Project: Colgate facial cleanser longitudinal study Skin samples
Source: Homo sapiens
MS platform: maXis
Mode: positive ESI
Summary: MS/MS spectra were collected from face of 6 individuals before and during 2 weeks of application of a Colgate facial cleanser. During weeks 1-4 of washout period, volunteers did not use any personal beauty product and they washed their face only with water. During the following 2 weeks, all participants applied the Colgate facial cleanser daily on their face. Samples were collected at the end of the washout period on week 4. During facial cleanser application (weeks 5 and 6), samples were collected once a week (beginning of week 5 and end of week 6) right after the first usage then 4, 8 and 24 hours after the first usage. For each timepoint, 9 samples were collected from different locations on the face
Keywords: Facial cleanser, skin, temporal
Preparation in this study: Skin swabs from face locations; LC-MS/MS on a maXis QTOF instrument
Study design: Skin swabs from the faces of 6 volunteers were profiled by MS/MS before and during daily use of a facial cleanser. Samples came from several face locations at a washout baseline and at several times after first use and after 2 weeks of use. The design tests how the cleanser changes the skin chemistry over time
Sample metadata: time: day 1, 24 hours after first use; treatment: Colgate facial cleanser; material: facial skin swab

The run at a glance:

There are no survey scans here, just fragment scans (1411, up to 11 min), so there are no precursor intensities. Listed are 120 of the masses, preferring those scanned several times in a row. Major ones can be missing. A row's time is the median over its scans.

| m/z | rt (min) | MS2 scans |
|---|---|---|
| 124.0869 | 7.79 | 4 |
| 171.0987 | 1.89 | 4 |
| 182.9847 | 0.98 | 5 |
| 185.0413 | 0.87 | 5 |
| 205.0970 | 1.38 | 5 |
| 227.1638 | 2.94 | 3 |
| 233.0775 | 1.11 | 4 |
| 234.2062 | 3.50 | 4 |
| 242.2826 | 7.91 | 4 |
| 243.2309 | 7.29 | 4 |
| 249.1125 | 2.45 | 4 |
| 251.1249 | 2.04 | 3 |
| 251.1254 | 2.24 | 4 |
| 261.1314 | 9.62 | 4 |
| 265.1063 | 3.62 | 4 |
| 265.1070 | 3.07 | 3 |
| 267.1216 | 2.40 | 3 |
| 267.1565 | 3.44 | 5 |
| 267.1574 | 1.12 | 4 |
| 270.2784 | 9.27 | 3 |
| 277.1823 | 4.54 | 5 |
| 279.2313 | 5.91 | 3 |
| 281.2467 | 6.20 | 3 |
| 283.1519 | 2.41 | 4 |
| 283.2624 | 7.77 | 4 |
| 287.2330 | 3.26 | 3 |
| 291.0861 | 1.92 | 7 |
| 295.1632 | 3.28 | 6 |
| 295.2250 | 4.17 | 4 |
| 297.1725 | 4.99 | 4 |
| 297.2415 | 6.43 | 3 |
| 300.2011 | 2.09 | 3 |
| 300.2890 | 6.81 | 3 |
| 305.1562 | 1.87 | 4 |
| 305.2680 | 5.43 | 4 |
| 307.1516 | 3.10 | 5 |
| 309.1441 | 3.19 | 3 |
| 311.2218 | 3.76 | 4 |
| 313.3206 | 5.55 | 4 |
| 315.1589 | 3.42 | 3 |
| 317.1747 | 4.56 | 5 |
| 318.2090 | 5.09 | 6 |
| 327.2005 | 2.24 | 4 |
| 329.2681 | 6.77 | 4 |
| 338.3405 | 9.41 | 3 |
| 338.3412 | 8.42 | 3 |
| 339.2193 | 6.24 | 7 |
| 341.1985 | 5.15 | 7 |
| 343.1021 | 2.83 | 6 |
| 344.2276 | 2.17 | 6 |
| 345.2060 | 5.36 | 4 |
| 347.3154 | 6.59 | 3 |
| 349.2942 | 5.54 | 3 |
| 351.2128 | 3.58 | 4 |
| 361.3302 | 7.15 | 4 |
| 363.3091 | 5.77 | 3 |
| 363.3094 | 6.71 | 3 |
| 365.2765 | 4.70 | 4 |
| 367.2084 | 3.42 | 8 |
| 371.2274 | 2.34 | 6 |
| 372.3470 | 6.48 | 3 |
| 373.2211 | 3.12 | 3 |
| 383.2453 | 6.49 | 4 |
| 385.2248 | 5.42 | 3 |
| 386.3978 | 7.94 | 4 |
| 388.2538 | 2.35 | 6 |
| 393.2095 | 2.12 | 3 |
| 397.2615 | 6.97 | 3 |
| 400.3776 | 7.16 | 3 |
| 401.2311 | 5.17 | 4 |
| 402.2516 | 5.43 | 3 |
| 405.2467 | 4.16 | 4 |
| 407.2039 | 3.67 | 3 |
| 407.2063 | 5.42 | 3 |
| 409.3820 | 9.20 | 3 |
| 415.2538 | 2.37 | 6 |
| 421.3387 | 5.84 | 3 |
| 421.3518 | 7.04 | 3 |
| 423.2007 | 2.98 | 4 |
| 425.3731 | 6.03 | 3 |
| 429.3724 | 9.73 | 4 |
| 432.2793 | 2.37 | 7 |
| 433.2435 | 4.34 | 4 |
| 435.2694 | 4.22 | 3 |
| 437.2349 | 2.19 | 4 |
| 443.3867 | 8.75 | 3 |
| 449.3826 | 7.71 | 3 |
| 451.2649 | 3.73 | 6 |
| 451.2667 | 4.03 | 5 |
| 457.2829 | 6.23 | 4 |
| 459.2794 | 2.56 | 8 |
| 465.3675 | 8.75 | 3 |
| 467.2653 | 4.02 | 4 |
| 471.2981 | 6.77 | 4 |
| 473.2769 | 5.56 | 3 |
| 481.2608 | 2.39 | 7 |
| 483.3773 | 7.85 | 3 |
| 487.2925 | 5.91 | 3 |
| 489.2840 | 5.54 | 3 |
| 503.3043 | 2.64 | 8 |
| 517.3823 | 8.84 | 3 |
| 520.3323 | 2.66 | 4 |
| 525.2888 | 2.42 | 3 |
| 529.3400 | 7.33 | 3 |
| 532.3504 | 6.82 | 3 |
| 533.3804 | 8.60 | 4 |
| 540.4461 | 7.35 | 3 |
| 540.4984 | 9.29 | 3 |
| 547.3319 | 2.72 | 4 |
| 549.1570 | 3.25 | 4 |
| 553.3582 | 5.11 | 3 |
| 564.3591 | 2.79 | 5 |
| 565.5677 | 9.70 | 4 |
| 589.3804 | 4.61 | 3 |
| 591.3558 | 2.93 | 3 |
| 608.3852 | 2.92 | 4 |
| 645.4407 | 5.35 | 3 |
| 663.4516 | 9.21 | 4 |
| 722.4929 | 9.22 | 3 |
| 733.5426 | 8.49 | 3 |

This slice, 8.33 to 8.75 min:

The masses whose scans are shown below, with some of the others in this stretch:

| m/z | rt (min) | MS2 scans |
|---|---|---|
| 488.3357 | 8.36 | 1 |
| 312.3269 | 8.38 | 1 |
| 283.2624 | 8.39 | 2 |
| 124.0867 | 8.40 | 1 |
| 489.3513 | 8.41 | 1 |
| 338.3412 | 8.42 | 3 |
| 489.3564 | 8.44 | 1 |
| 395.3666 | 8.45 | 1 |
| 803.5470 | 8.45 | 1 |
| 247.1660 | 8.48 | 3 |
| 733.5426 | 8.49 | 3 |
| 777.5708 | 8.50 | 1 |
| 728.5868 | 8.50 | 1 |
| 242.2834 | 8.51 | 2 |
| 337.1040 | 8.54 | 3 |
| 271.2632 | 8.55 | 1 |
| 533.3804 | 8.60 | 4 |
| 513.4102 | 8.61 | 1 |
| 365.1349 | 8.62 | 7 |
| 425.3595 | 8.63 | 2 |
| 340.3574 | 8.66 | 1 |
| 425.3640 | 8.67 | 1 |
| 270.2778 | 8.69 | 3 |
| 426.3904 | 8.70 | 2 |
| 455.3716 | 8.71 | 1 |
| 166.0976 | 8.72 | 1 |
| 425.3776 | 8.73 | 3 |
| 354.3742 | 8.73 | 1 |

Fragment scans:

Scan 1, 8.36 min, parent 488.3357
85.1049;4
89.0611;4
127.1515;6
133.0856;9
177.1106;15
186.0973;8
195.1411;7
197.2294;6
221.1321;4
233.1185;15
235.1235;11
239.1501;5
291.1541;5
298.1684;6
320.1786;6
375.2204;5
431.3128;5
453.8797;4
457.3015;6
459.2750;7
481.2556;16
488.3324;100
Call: Ion formula probably C29H46NO5+. Another ion of the same compound would help confirm this.

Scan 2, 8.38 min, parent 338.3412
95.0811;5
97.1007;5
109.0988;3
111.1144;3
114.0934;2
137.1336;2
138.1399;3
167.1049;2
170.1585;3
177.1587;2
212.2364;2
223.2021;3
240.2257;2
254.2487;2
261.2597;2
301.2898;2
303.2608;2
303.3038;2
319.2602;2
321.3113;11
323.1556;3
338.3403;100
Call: Precursor loses H2O + NH3 to 303.3038. Ion formula C22H44NO+; adduct and structure open.

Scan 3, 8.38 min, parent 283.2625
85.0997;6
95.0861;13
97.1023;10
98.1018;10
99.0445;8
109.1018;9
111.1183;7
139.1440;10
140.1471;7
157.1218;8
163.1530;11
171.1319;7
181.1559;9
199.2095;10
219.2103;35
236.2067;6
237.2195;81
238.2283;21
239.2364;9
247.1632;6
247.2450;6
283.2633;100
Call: Precursor loses C2H6O to 237.2195. Assigned ions: 237.2195 C16H29O+, 219.2103 C16H27+, 97.1023 C7H13+, 95.0861 C7H11+. A weak lead: FA 16:1 ethyl ester, C18H34O2, [M+H]+.

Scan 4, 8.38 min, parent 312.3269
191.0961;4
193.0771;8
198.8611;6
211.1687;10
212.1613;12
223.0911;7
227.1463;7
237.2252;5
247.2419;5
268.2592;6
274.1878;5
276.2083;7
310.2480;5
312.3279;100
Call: Ion formula probably C20H42NO+. This scan alone may not settle the call.

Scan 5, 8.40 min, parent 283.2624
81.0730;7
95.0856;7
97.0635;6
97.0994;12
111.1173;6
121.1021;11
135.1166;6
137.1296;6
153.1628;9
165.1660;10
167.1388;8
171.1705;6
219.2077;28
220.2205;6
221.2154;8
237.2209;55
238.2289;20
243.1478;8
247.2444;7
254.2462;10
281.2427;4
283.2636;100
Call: Precursor loses C2H6O to 237.2209. Fragments: 237.2209 C16H29O+, 153.1628 C11H21+, 121.1021 C9H13+. Probably FA 16:1 ethyl ester, C18H34O2, as [M+H]+.

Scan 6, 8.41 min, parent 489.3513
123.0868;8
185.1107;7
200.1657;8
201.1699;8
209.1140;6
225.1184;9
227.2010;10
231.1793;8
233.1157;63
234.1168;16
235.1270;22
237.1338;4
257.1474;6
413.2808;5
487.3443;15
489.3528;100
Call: Ion formula probably C28H50NaO5+. This scan alone may not settle the call.

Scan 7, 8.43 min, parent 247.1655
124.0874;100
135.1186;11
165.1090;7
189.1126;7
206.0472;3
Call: Ion formula probably C12H19N6+.

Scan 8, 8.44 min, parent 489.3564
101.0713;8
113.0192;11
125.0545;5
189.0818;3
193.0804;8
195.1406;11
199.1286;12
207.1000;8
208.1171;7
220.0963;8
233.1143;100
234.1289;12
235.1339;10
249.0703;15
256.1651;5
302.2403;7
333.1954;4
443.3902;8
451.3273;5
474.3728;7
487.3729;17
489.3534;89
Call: Ion formula C30H49O5+; adduct and structure open. This scan alone may not settle the call. Much of the strong signal is not assigned to this ion.

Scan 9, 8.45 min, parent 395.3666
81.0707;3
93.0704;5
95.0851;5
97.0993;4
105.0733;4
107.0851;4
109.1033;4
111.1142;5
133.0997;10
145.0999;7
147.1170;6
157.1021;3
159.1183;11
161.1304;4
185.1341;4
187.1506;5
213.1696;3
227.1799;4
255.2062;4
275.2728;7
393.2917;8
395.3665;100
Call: Fragments: 275.2728 C20H35+, 147.1170 C11H15+, 145.0999 C11H13+, 133.0997 C10H13+, 95.0851 C7H11+, 93.0704 C7H9+. Ion formula probably C29H47+.

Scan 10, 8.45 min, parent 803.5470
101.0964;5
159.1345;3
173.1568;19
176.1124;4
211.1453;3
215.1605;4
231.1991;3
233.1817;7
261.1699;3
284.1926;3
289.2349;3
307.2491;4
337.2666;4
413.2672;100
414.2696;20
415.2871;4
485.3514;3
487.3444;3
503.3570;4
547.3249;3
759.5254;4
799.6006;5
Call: Ion formula C48H76NaO8+; adduct and structure open. This scan alone may not settle the call.

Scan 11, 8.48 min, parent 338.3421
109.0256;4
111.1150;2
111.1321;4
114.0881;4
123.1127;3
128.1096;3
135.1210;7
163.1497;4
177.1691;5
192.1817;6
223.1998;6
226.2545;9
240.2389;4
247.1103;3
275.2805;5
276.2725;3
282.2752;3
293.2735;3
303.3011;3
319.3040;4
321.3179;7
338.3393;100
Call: Ion formula C22H44NO+; adduct and structure open.

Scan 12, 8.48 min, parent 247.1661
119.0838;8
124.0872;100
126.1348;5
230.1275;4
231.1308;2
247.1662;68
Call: Ion formula probably C12H19N6+.

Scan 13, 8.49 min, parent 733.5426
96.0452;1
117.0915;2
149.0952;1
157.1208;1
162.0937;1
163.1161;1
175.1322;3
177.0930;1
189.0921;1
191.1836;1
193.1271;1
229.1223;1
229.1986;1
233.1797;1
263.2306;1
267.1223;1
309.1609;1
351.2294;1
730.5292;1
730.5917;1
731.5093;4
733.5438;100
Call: Ion formula probably C38H78NaO11+. Another ion of the same compound would help confirm this.

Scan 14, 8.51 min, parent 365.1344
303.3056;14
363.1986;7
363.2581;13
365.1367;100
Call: Ion formula probably C20H22NaO5+. Another ion of the same compound would help confirm this.

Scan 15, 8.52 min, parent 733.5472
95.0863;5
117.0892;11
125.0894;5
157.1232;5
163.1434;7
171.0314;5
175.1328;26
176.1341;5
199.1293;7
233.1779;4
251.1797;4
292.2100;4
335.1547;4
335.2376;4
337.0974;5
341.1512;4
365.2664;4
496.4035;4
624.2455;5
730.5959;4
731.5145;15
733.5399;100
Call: Ion formula probably C38H78NaO11+. Another ion of the same compound would help confirm this.

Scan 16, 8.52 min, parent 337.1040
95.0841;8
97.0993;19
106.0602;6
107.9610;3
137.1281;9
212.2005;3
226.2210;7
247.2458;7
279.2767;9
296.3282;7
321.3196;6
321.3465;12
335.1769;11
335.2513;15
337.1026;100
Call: Ion formula probably C18H18NaO5+. This scan alone may not settle the call.

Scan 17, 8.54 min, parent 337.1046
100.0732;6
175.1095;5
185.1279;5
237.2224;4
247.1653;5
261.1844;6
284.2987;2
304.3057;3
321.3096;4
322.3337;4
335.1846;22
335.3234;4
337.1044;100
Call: Ion formula probably C18H18NaO5+. This scan alone may not settle the call.

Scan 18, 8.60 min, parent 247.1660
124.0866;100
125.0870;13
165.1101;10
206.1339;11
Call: Ion formula C12H19N6+; adduct and structure open. This scan alone may not settle the call.

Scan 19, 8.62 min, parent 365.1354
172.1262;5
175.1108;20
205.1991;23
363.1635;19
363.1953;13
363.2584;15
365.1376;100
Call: Ion formula C20H22NaO5+; adduct and structure open. Another ion of the same compound would help confirm this.

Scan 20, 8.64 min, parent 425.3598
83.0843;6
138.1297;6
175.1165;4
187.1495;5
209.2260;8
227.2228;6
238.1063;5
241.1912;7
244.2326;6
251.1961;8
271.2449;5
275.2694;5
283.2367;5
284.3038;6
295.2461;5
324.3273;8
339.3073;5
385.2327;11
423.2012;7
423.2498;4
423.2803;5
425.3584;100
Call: Ion formula probably C26H49O4+. This scan alone may not settle the call.

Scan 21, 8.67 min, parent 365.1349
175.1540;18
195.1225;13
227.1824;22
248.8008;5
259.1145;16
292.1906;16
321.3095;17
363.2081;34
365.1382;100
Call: Ion formula C20H22NaO5+; adduct and structure open. Another ion of the same compound would help confirm this.

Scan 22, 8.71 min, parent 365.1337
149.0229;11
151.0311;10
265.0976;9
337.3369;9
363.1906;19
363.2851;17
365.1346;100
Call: Ion formula probably C20H22NaO5+. Another ion of the same compound would help confirm this.

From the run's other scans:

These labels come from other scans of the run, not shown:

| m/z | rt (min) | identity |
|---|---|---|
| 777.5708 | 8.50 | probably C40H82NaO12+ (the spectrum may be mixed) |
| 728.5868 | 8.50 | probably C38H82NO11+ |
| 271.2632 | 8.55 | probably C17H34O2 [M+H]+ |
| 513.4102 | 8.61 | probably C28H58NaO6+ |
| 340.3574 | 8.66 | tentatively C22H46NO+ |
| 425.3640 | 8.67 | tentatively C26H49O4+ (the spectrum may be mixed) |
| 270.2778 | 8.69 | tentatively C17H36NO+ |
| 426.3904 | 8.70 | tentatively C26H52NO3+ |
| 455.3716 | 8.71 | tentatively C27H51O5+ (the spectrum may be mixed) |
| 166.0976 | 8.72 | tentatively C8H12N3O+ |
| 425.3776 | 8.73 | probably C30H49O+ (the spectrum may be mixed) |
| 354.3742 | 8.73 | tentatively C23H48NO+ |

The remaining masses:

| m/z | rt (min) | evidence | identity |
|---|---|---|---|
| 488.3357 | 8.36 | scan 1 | tentatively C29H46NO5+ |
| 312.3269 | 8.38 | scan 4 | tentatively C20H42NO+ |
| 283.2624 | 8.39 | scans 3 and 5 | likely FA 16:1 ethyl ester, C18H34O2 [M+H]+ |
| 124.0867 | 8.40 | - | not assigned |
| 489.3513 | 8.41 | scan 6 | tentatively C28H50NaO5+ |
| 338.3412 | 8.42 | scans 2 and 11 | probably C22H44NO+ |
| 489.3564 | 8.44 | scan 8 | probably C30H49O5+ (the spectrum may be mixed) |
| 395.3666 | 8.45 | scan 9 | tentatively C29H47+ |
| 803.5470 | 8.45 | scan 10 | probably C48H76NaO8+ |
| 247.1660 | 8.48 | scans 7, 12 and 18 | tentatively C12H19N6+ |
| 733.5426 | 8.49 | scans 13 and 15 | tentatively C38H78NaO11+ |
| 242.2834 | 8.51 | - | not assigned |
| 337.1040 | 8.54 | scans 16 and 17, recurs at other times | tentatively C18H18NaO5+ (perhaps background, or a peak's tail) |
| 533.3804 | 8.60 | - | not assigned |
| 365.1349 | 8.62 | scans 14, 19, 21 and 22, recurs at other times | tentatively C20H22NaO5+ (perhaps background, or a peak's tail) |
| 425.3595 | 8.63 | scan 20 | tentatively C26H49O4+ |